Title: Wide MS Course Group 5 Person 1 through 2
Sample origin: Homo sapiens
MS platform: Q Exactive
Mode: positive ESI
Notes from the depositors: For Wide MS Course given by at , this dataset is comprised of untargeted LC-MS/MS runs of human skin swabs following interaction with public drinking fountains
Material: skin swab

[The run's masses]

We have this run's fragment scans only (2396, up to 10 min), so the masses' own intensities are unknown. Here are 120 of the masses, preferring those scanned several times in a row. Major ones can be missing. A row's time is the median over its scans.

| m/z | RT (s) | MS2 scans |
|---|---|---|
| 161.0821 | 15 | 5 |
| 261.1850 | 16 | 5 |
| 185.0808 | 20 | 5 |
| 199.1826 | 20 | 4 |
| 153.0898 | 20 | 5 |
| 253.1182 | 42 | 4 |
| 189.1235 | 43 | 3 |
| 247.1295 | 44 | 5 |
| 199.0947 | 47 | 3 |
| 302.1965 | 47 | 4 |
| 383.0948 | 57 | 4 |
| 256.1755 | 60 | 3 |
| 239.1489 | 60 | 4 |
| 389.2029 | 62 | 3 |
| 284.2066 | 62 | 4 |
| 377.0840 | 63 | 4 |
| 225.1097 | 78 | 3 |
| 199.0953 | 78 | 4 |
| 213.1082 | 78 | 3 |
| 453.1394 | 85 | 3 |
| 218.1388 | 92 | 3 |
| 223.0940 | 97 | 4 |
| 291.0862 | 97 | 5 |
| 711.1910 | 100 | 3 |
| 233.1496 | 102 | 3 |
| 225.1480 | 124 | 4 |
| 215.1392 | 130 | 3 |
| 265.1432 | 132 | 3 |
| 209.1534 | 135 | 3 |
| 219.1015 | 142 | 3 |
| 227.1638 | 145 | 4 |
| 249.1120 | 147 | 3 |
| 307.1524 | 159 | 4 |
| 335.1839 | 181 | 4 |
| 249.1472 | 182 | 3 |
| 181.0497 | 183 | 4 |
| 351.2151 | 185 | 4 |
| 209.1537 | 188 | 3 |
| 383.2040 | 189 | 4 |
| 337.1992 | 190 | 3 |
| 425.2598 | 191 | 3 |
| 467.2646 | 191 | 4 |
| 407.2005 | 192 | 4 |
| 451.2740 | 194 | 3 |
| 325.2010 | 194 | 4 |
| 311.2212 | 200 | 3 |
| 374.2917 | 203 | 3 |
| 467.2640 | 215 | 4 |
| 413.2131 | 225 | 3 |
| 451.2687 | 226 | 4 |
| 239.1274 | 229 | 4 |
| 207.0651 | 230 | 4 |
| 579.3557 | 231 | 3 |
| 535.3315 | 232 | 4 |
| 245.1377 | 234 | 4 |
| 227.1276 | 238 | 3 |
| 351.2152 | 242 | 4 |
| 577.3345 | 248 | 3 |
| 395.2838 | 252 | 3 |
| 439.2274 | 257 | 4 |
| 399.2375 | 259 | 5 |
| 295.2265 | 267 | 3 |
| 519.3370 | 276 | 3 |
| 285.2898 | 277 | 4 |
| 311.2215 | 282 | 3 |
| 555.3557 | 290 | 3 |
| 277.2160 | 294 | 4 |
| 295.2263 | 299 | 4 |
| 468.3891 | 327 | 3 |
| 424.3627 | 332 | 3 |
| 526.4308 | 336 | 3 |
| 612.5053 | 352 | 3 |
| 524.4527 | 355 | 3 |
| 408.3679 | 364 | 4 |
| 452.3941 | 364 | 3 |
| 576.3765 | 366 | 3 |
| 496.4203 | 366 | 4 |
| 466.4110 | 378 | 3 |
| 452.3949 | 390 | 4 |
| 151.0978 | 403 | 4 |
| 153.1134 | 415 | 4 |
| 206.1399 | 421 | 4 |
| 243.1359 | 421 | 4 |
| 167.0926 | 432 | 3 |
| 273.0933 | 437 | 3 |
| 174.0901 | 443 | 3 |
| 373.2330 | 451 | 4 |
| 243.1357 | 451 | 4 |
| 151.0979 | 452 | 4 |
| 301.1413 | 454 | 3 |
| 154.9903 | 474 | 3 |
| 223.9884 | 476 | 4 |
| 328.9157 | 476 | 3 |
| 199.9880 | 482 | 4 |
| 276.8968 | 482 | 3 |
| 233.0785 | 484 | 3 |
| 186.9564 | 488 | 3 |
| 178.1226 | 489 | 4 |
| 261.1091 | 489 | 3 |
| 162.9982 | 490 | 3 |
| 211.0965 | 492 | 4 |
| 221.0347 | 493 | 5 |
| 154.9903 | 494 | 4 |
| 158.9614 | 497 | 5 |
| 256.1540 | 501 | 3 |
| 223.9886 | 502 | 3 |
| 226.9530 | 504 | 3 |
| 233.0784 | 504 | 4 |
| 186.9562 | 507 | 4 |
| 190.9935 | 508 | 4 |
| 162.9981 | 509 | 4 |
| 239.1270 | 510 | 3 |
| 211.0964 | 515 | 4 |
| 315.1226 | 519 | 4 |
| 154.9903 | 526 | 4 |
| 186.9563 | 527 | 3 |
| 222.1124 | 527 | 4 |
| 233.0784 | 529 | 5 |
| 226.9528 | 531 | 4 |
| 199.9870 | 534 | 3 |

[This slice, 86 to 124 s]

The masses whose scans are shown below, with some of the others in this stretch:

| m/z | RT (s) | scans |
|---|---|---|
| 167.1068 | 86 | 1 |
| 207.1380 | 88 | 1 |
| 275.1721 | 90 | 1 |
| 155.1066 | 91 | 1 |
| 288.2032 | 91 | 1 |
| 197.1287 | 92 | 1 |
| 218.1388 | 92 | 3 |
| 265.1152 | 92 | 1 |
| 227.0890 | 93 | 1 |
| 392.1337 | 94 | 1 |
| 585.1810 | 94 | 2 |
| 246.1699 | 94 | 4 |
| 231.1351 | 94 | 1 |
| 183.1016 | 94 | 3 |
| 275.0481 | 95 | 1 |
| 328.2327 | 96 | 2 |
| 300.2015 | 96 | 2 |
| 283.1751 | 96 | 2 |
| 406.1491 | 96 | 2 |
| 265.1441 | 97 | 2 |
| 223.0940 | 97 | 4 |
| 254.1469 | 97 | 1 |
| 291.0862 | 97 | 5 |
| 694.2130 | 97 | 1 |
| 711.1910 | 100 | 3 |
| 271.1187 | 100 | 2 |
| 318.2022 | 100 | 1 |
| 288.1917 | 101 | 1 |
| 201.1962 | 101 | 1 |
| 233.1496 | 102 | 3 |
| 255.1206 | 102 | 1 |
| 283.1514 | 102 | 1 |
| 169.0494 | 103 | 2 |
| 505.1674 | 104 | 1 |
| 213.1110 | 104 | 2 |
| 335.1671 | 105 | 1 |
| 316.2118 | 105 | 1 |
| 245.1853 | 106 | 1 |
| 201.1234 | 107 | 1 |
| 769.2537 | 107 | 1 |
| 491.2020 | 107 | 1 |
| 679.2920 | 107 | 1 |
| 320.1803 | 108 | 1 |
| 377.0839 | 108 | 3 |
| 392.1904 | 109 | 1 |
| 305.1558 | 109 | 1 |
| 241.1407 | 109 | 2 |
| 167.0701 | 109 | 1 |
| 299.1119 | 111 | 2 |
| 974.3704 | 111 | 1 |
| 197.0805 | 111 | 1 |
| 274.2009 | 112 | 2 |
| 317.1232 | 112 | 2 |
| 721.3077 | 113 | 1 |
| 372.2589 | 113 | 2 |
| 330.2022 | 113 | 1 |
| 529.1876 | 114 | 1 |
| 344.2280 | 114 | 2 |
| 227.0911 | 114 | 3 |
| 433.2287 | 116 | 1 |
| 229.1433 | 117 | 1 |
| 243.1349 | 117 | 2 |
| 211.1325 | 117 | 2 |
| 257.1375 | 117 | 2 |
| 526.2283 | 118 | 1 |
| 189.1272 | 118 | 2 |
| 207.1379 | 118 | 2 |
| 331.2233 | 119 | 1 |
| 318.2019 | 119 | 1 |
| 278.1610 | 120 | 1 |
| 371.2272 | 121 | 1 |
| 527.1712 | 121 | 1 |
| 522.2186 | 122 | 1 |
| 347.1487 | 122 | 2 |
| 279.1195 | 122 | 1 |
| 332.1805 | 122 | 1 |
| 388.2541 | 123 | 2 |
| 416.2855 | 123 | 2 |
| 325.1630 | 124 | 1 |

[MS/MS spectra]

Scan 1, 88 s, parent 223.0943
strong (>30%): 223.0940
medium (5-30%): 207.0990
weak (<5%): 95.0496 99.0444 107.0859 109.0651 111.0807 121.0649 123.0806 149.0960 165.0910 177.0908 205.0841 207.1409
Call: Mass differences fit H2O to 205.0841. By mass alone: 111.0807 C7H11O+, 109.0651 C7H9O+, 107.0859 C8H11+, 99.0444 C5H7O2+, 95.0496 C6H7O+. No confident formula. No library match.

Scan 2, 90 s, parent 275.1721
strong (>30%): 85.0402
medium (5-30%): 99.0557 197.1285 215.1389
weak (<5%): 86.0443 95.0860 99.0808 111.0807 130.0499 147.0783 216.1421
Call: By mass alone: 99.0557 C4H7N2O+, 85.0402 C3H5N2O+. No confident formula. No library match.

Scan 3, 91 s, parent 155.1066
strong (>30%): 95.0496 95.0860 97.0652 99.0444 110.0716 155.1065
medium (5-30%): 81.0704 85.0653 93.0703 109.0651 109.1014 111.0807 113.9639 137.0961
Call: C9H15O2+; most likely C9H14O2 as [M+H]+. No structure assigned. Estimated probability 0.83.
Annotated peaks: 81.0704: C6H9+ (C3H6O2 lost); 85.0653: C5H9O+ (C4H6O lost); 93.0703: C7H9+ (C2H6O2 lost); 95.0496: C6H7O+ (C3H8O lost); 95.0860: C7H11+ (C2H4O2 lost); 97.0652: C6H9O+ (C3H6O lost); 99.0444: C5H7O2+ (C4H8 lost); 109.0651: C7H9O+ (C2H6O lost); 109.1014: C8H13+ (CH2O2 lost); 111.0807: C7H11O+ (C2H4O lost); 137.0961: C9H13O+ (H2O lost); 155.1065: C9H15O2+ (precursor)

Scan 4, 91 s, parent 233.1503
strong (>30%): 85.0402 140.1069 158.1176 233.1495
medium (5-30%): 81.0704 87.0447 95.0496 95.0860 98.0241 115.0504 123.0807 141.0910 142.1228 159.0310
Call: Best ion formula, uncertain: C10H21N2O4+. A better scan would help confirm this. Estimated probability 0.87.
Annotated peaks: 81.0704: C6H9+ (C4H12N2O4 lost); 85.0402: C3H5N2O+ (C7H16O3 lost); 95.0496: C6H7O+; 95.0860: C7H11+ (C3H10N2O4 lost); 98.0241: C4H4NO2+; 115.0504: C4H7N2O2+ (C6H14O2 lost); 140.1069: C8H14NO+ (C2H7NO3 lost); 141.0910: C8H13O2+ (C2H8N2O2 lost); 142.1228: C8H16NO+ (C2H5NO3 lost); 158.1176: C8H16NO2+ (C2H5NO2 lost); 233.1495: C10H21N2O4+ (precursor)

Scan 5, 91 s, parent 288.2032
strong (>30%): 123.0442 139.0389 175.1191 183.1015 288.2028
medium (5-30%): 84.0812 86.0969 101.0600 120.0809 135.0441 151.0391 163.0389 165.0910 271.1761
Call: Mass differences fit NH3 to 271.1761. By mass alone: 120.0809 C8H10N+, 86.0969 C5H12N+, 84.0812 C5H10N+. Commonly read as 120.0809 (phenylalanine immonium), 86.0969 (leucine or isoleucine immonium), though other structures fit. No confident formula. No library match.

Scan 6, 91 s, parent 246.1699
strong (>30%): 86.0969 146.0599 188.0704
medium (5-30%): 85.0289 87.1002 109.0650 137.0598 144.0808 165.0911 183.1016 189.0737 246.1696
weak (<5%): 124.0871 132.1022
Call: Best ion formula, uncertain: C12H24NO4+. Much of the strong signal is not assigned to this ion.

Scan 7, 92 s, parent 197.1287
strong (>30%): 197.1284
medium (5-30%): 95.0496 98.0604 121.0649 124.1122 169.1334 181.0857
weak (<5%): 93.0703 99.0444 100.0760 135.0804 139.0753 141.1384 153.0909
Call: Best ion formula, uncertain: C10H17N2O2+. Estimated probability 0.83.
Annotated peaks: 93.0703: C7H9+ (C3H8N2O2 lost); 95.0496: C6H7O+ (C4H10N2O lost); 98.0604: C5H8NO+ (C5H9NO lost); 99.0444: C5H7O2+ (C5H10N2 lost); 100.0760: C5H10NO+ (C5H7NO lost); 121.0649: C8H9O+ (C2H8N2O lost); 124.1122: C8H14N+ (C2H3NO2 lost); 135.0804: C9H11O+ (CH6N2O lost); 139.0753: C8H11O2+ (C2H6N2 lost); 141.1384: C8H17N2+ (C2O2 lost); 153.0909: C9H13O2+ (CH4N2 lost); 169.1334: C9H17N2O+ (CO lost); 197.1284: C10H17N2O2+ (precursor)

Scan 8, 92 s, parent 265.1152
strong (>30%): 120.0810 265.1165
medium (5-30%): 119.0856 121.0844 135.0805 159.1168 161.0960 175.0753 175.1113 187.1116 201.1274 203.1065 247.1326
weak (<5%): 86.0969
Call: Best ion formula, uncertain: C11H18N2NaO4+. Another ion of the same compound would help confirm this. Estimated probability 0.68.
Annotated peaks: 86.0969: C5H12N+ (C6H6NNaO4 lost); 119.0856: C9H11+ (C2H7N2NaO4 lost); 120.0810: C8H10N+ (C3H8NNaO4 lost); 135.0805: C9H11O+ (C2H7N2NaO3 lost); 175.0753: C11H11O2+; 265.1165: C11H18N2NaO4+ (precursor)

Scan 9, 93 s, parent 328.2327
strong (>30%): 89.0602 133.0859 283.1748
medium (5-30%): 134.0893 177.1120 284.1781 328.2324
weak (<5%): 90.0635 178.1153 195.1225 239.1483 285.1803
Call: [M+NH4]+ of C14H30O7; best candidate, uncertain: CCOCCOCCOCCOCCOCCOCCO. Estimated probability 0.62.
Candidates for C14H30O7 [M+NH4]+, with the chance of each: CCOCCOCCOCCOCCOCCOCCO (0.62); other (0.38)
Annotated peaks: 89.0602: C4H9O2+; 133.0859: C6H13O3+; 177.1120: C8H17O4+; 195.1225: C8H19O5+ (C6H15NO2 lost); 239.1483: C10H23O6+ (C4H11NO lost); 283.1748: C12H27O7+ (C2H7N lost); 328.2324: C14H34NO7+ (precursor)

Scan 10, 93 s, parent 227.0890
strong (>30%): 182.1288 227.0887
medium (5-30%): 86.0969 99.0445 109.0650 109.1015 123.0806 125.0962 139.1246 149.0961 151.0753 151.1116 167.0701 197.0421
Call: By mass alone: 125.0962 C8H13O+, 99.0445 C5H7O2+. No confident formula. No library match.

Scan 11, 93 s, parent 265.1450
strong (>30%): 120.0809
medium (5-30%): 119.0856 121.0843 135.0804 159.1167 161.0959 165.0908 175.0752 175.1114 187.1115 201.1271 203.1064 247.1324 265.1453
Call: By mass alone: 159.1167 C12H15+, 120.0809 C8H10N+, 119.0856 C9H11+. Commonly read as 120.0809 (phenylalanine immonium), though other structures fit. Tentative formulas, best first: C16H17N4+ 0.16. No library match.

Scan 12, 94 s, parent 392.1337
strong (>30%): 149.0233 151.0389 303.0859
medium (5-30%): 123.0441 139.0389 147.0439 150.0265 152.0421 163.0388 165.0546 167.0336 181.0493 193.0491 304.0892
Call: C19H22NO8+; most likely C19H18O8 as [M+NH4]+. No structure assigned. Estimated probability 0.89.
Annotated peaks: 123.0441: C7H7O2+; 139.0389: C7H7O3+; 147.0439: C9H7O2+; 149.0233: C8H5O3+; 151.0389: C8H7O3+; 163.0388: C9H7O3+; 165.0546: C9H9O3+; 167.0336: C8H7O4+; 181.0493: C9H9O4+; 193.0491: C10H9O4+ (C9H13NO4 lost); 303.0859: C16H15O6+ (C3H7NO2 lost)

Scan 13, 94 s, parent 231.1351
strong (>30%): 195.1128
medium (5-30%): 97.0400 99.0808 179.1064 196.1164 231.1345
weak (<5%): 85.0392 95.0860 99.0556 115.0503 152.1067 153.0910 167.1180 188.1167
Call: Best ion formula, uncertain: C10H19N2O4+. The call may need more than this one scan. Estimated probability 0.61.
Annotated peaks: 95.0860: C7H11+ (C3H8N2O4 lost); 97.0400: C4H5N2O+ (C6H14O3 lost); 99.0808: C6H11O+ (C4H8N2O3 lost); 195.1128: C10H15N2O2+ (2 H2O lost); 231.1345: C10H19N2O4+ (precursor)

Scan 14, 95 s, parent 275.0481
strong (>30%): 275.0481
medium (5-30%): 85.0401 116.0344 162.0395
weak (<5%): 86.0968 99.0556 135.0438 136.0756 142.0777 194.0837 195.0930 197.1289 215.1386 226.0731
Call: [M+H]+ of C13H10N2O3S; best candidate, uncertain: Ensulizole, O=S(=O)(O)c1ccc2nc(-c3ccccc3)[nH]c2c1. Estimated probability 0.53. Class: Benzimidazoles.
Candidates for C13H10N2O3S [M+H]+, with the chance of each: Ensulizole, O=S(=O)(O)c1ccc2nc(-c3ccccc3)[nH]c2c1 (0.53); other (0.47)
Annotated peaks: 85.0401: C3H5N2O+ (C10H6O2S lost); 116.0344: C4H6NO3+ (C9H5NS lost); 135.0438: C8H7O2+ (C5H4N2OS lost); 194.0837: C13H10N2+•; 275.0481: C13H11N2O3S+ (precursor)

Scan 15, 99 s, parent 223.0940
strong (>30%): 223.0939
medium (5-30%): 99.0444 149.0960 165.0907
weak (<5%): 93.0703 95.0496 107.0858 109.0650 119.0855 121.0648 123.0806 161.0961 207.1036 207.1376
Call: C10H16NaO4+; most likely C10H16O4 as [M+Na]+. No structure assigned. Estimated probability 0.87.
Annotated peaks: 93.0703: C7H9+ (C3H7NaO4 lost); 95.0496: C6H7O+ (C4H9NaO3 lost); 99.0444: C5H7O2+ (C5H9NaO2 lost); 107.0858: C8H11+ (C2H5NaO4 lost); 109.0650: C7H9O+ (C3H7NaO3 lost); 119.0855: C9H11+; 121.0648: C8H9O+; 149.0960: C10H13O+; 165.0907: C10H13O2+; 223.0939: C10H16NaO4+ (precursor)

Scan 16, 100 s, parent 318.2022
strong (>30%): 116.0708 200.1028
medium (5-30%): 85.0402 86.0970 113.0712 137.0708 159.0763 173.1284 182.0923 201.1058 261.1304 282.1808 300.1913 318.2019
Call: Best ion formula, uncertain: C14H28N3O5+. Estimated probability 0.61.
Annotated peaks: 85.0402: C3H5N2O+; 86.0970: C5H12N+; 113.0712: C5H9N2O+; 116.0708: C5H10NO2+; 137.0708: C7H9N2O+; 159.0763: C6H11N2O3+ (C8H17NO2 lost); 173.1284: C8H17N2O2+ (C6H11NO3 lost); 200.1028: C8H14N3O3+ (C6H14O2 lost); 282.1808: C14H24N3O3+ (2 H2O lost); 300.1913: C14H26N3O4+ (H2O lost); 318.2019: C14H28N3O5+ (precursor)

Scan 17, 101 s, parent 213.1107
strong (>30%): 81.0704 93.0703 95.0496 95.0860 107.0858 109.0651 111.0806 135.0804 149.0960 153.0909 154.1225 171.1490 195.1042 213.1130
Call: Best ion formula, uncertain: C11H17O4+. A better scan would help confirm this. Estimated probability 0.60.
Candidates for C11H16O4 [M+H]+, with the chance of each: 4-(3-hydroxypropyl)-2,6-dimethoxyphenol, COc1cc(CCCO)cc(OC)c1O (0.36); other (0.64)
Annotated peaks: 81.0704: C6H9+ (C5H8O4 lost); 93.0703: C7H9+ (C4H8O4 lost); 95.0496: C6H7O+ (C5H10O3 lost); 95.0860: C7H11+ (C4H6O4 lost); 107.0858: C8H11+ (C3H6O4 lost); 109.0651: C7H9O+ (C4H8O3 lost); 111.0806: C7H11O+ (C4H6O3 lost); 135.0804: C9H11O+ (C2H6O3 lost); 149.0960: C10H13O+ (CH2O2 + H2O lost); 153.0909: C9H13O2+ (C2H4O2 lost); 213.1130: C11H17O4+ (precursor)

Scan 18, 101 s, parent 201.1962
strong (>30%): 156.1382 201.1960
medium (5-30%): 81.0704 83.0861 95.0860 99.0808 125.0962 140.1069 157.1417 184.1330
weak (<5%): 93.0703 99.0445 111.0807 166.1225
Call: C11H25N2O+; most likely C11H24N2O as [M+H]+. No structure assigned. Estimated probability 0.84.
Candidates for C11H24N2O [M+H]+, with the chance of each: N-[3-(dimethylamino)propyl]hexanamide, CCCCCC(=O)NCCCN(C)C (0.15); other (0.85)
Annotated peaks: 81.0704: C6H9+; 83.0861: C6H11+ (C5H14N2O lost); 95.0860: C7H11+; 99.0808: C6H11O+ (C5H14N2 lost); 156.1382: C9H18NO+ (C2H7N lost); 201.1960: C11H25N2O+ (precursor)

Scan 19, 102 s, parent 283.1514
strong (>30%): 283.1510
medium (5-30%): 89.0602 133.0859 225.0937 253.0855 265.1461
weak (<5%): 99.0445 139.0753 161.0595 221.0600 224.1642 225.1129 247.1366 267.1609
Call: Best ion formula, uncertain: C13H24NaO5+.

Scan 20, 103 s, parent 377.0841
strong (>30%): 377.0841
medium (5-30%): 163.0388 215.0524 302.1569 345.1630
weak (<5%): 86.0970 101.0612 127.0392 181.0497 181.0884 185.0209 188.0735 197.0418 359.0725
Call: Mass differences fit H2O to 359.0725. By mass alone: 127.0392 C6H7O3+, 86.0970 C5H12N+. Commonly read as 86.0970 (leucine or isoleucine immonium), though other structures fit. No confident formula. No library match.

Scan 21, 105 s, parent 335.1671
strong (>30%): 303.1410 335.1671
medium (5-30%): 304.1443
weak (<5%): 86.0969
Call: Mass differences fit CH4O to 303.1410. No confident formula. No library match.

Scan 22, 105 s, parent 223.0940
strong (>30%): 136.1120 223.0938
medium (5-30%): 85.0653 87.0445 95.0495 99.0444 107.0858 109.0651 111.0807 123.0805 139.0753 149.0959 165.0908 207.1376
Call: Best ion formula, uncertain: C10H16NaO4+. Estimated probability 0.58.
Annotated peaks: 85.0653: C5H9O+ (C5H7NaO3 lost); 87.0445: C4H7O2+ (C6H9NaO2 lost); 95.0495: C6H7O+ (C4H9NaO3 lost); 99.0444: C5H7O2+ (C5H9NaO2 lost); 107.0858: C8H11+ (C2H5NaO4 lost); 109.0651: C7H9O+ (C3H7NaO3 lost); 111.0807: C7H11O+ (C3H5NaO3 lost); 139.0753: C8H11O2+ (C2H5NaO2 lost); 149.0959: C10H13O+; 165.0908: C10H13O2+; 223.0938: C10H16NaO4+ (precursor)

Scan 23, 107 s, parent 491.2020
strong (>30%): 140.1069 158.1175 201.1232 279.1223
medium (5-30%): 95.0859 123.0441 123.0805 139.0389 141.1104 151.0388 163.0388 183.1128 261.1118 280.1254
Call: C24H31N2O9+; most likely C24H30N2O9 as [M+H]+. No structure assigned. Estimated probability 0.81.
Annotated peaks: 95.0859: C7H11+; 123.0441: C7H7O2+; 139.0389: C7H7O3+; 140.1069: C8H14NO+; 151.0388: C8H7O3+; 158.1175: C8H16NO2+; 163.0388: C9H7O3+; 183.1128: C9H15N2O2+; 201.1232: C9H17N2O3+; 261.1118: C15H17O4+; 279.1223: C15H19O5+

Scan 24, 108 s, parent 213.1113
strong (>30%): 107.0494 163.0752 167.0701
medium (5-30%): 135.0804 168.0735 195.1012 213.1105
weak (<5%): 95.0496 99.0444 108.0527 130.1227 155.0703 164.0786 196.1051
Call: [M+H]+ of C11H16O4; best candidate, uncertain: 4-(3-hydroxypropyl)-2,6-dimethoxyphenol, COc1cc(CCCO)cc(OC)c1O. Estimated probability 0.67.
Candidates for C11H16O4 [M+H]+, with the chance of each: 4-(3-hydroxypropyl)-2,6-dimethoxyphenol, COc1cc(CCCO)cc(OC)c1O (0.67); other (0.33)
Annotated peaks: 107.0494: C7H7O+ (C4H10O3 lost); 135.0804: C9H11O+ (C2H6O3 lost); 155.0703: C8H11O3+ (C3H6O lost); 163.0752: C10H11O2+; 167.0701: C9H11O3+ (C2H6O lost); 195.1012: C11H15O3+ (H2O lost); 213.1105: C11H17O4+ (precursor)

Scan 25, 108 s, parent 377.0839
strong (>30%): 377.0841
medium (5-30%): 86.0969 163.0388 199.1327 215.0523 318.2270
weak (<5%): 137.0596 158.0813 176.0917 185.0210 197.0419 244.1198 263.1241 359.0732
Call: Mass differences fit H2O to 359.0732. By mass alone: 158.0813 C7H12NO3+, 86.0969 C5H12N+. Commonly read as 86.0969 (leucine or isoleucine immonium), though other structures fit. No confident formula. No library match.

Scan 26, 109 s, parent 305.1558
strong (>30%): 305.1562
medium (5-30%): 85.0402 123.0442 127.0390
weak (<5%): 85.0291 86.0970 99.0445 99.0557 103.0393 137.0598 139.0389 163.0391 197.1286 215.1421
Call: By mass alone: 123.0442 C7H7O2+, 103.0393 C4H7O3+, 99.0557 C4H7N2O+, 99.0445 C5H7O2+, 86.0970 C5H12N+, 85.0402 C3H5N2O+, 85.0291 C4H5O2+. Commonly read as 86.0970 (leucine or isoleucine immonium), though other structures fit. No confident formula. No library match.

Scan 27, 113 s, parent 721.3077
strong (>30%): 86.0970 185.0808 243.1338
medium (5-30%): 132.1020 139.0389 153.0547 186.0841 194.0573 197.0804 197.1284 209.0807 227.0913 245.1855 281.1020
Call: By mass alone: 153.0547 C8H9O3+, 132.1020 C6H14NO2+, 86.0970 C5H12N+. Commonly read as 86.0970 (leucine or isoleucine immonium), though other structures fit. No confident formula. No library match.

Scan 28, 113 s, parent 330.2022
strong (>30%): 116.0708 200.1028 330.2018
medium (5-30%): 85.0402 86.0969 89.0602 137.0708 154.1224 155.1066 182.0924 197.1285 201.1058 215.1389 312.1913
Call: Best ion formula, uncertain: C15H28N3O5+. A better scan would help confirm this. Estimated probability 0.67.
Annotated peaks: 85.0402: C3H5N2O+; 86.0969: C5H12N+; 89.0602: C4H9O2+; 116.0708: C5H10NO2+; 137.0708: C7H9N2O+ (C8H19NO4 lost); 154.1224: C9H16NO+ (C6H12N2O4 lost); 155.1066: C9H15O2+ (C6H13N3O3 lost); 182.0924: C8H12N3O2+ (C7H16O3 lost); 197.1285: C10H17N2O2+ (C5H11NO3 lost); 200.1028: C8H14N3O3+ (C7H14O2 lost); 215.1389: C10H19N2O3+ (C5H9NO2 lost); 312.1913: C15H26N3O4+ (H2O lost); 330.2018: C15H28N3O5+ (precursor)

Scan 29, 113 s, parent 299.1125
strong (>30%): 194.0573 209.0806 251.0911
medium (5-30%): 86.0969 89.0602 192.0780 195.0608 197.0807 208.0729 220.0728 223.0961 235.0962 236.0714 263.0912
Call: Mass differences fit 2 H2O to 263.0912, CH2O2 + H2O to 235.0962. By mass alone: 89.0602 C4H9O2+, 86.0969 C5H12N+. Commonly read as 89.0602 (polyethylene glycol unit), though other structures fit. No confident formula. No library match.

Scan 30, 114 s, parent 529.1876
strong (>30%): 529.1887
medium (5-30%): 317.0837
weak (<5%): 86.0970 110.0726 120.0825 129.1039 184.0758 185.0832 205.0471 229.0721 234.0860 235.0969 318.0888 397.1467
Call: Mass differences fit C5H8O4 to 397.1467. By mass alone: 86.0970 C5H12N+. No confident formula. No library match.

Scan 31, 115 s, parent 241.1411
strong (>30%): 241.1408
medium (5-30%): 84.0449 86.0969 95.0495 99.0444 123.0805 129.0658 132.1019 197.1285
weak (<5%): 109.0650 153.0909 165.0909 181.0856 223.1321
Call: By mass alone: 132.1019 C6H14NO2+, 86.0969 C5H12N+. Commonly read as 86.0969 (leucine or isoleucine immonium), though other structures fit. No confident formula. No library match.

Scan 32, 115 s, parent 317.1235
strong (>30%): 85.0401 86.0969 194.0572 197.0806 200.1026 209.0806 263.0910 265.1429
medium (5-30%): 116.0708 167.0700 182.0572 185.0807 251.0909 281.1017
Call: Mass differences fit 2 H2O to 281.1017, 3 H2O to 263.0910, C5H8O4 to 185.0807. By mass alone: 116.0708 C5H10NO2+, 86.0969 C5H12N+, 85.0401 C3H5N2O+. Commonly read as 86.0969 (leucine or isoleucine immonium), though other structures fit. No confident formula. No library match.

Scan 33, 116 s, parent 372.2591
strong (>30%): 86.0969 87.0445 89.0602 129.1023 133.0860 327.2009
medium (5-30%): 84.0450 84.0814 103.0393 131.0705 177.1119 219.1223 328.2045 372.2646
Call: Best ion formula, uncertain: C16H38NO8+. Estimated probability 0.87.
Annotated peaks: 87.0445: C4H7O2+; 89.0602: C4H9O2+; 103.0393: C4H7O3+; 131.0705: C6H11O3+; 133.0860: C6H13O3+; 177.1119: C8H17O4+; 327.2009: C14H31O8+ (C2H7N lost)

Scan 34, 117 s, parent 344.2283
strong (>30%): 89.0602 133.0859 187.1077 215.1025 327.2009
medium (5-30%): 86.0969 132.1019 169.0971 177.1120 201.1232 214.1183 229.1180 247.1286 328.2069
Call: Ion formula C14H34NO8+; adduct and structure open. Estimated probability 0.98. Class: Organooxygen compounds. A better scan would help confirm this.
Annotated peaks: 89.0602: C4H9O2+; 133.0859: C6H13O3+; 177.1120: C8H17O4+; 327.2009: C14H31O8+ (NH3 lost)

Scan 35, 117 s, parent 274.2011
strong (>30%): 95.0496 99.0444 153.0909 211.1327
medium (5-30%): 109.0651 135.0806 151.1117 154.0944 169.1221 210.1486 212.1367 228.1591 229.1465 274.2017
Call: Best ion formula, uncertain: C14H28NO4+. Estimated probability 0.85.
Annotated peaks: 95.0496: C6H7O+; 99.0444: C5H7O2+ (C9H21NO2 lost); 109.0651: C7H9O+; 135.0806: C9H11O+; 169.1221: C10H17O2+ (C4H11NO2 lost); 210.1486: C12H20NO2+; 211.1327: C12H19O3+; 228.1591: C12H22NO3+ (C2H6O lost); 274.2017: C14H28NO4+ (precursor)

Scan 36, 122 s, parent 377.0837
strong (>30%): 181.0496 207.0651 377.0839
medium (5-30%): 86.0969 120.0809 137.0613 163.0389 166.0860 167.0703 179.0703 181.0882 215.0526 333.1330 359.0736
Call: Mass differences fit H2O to 359.0736. By mass alone: 120.0809 C8H10N+, 86.0969 C5H12N+. Commonly read as 86.0969 (leucine or isoleucine immonium), though other structures fit. Tentative formulas, best first: C17H18ClN4O2S+ 0.30. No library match.

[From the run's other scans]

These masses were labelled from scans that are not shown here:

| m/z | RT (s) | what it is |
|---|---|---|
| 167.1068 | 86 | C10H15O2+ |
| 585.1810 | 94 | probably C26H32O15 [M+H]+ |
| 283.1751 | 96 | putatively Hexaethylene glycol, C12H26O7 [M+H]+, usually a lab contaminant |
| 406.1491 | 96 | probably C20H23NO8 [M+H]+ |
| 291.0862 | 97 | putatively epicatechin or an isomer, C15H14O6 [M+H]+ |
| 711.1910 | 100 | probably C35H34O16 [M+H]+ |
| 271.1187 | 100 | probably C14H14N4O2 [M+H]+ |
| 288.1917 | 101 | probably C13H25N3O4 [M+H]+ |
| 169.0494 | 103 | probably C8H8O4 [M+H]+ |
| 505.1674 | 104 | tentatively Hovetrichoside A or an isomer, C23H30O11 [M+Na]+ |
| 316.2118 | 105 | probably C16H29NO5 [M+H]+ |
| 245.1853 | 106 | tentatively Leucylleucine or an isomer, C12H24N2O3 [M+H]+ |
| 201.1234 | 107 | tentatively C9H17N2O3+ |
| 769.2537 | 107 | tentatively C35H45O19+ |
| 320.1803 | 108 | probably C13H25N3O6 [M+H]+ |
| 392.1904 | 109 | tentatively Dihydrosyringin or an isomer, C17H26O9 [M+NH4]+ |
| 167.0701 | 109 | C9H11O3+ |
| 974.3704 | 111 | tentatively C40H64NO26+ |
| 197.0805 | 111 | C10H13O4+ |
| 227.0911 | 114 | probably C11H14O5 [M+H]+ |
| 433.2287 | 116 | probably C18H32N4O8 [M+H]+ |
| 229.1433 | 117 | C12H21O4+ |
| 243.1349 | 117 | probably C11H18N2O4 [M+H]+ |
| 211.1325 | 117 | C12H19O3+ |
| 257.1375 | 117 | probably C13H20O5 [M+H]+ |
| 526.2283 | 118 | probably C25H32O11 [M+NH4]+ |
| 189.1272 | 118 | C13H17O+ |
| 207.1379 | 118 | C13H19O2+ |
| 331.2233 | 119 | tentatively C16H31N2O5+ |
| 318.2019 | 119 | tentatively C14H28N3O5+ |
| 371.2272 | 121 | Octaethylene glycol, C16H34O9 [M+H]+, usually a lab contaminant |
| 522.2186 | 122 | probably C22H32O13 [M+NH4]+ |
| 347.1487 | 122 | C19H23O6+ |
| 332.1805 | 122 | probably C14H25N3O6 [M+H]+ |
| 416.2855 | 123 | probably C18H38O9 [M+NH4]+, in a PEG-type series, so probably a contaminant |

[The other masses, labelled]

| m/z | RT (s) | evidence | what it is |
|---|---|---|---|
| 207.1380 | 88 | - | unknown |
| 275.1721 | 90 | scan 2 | unknown |
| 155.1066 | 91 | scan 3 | probably C9H14O2 [M+H]+ |
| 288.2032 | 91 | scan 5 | unknown |
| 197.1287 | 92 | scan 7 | tentatively C10H17N2O2+ |
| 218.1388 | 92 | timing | probably [M+NH4]+ of the molecule that gives 223.0940 (C10H16O4) |
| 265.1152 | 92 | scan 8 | tentatively C11H18N2NaO4+ |
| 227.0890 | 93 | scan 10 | unknown |
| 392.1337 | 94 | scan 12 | probably C19H18O8 [M+NH4]+ |
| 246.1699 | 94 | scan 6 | tentatively C12H24NO4+ (the spectrum may be mixed) |
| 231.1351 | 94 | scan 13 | tentatively C10H19N2O4+ |
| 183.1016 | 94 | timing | probably [M+H-H2O]+ of the molecule that gives 223.0940 (C10H16O4) |
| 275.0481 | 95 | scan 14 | tentatively Ensulizole, C13H10N2O3S [M+H]+, usually a lab contaminant |
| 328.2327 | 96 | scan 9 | tentatively CCOCCOCCOCCOCCOCCOCCO, C14H30O7 [M+NH4]+, usually a lab contaminant |
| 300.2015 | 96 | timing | probably [M+NH4]+ of the molecule that gives 283.1751 (putatively Hexaethylene glycol), usually a lab contaminant |
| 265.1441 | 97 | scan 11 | unknown |
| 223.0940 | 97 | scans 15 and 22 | probably C10H16O4 [M+Na]+ |
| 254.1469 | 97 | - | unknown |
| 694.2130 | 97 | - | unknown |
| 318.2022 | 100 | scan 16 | tentatively C14H28N3O5+ |
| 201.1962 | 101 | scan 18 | probably C11H24N2O [M+H]+ |
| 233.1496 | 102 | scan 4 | tentatively C10H21N2O4+ |
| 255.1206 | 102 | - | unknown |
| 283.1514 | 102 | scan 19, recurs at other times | tentatively C13H24NaO5+ (perhaps background, or a peak's tail) |
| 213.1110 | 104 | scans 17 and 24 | tentatively 4-(3-hydroxypropyl)-2,6-dimethoxyphenol, C11H16O4 [M+H]+ |
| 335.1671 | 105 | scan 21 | unknown |
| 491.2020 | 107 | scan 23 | probably C24H30N2O9 [M+H]+ |
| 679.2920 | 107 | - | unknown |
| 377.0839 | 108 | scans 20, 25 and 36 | unknown |
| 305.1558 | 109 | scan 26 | unknown |
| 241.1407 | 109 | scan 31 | unknown |
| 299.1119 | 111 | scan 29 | unknown |
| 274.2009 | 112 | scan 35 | tentatively C14H28NO4+ |
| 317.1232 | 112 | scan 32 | unknown |
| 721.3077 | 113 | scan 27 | unknown |
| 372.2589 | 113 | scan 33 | tentatively C16H38NO8+, in a PEG-type series, so probably a contaminant |
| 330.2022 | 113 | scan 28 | tentatively C15H28N3O5+ |
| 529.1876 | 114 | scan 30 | unknown |
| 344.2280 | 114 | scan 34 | probably C14H34NO8+ |
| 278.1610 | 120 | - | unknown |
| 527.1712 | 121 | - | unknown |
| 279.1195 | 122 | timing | probably [M+Na]+ of the molecule that gives 257.1375 (C13H20O5) |
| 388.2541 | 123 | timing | probably [M+NH4]+ of the molecule that gives 371.2272 (Octaethylene glycol), usually a lab contaminant |
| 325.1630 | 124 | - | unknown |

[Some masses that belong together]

- At 96 s, 2 masses probably come from one molecule, putatively Hexaethylene glycol (C12H26O7), usually a lab contaminant: 283.1751 [M+H]+ and 300.2015 [M+NH4]+.
- At 97 s, 3 masses probably come from one molecule, C10H16O4: 223.0940 [M+Na]+, 218.1388 [M+NH4]+ and 183.1016 [M+H-H2O]+.
- At 117 s, 2 masses probably come from one molecule, C13H20O5: 257.1375 [M+H]+ and 279.1195 [M+Na]+.
- At 121 s, 2 masses probably come from one molecule, Octaethylene glycol (C16H34O9), usually a lab contaminant: 371.2272 [M+H]+ and 388.2541 [M+NH4]+.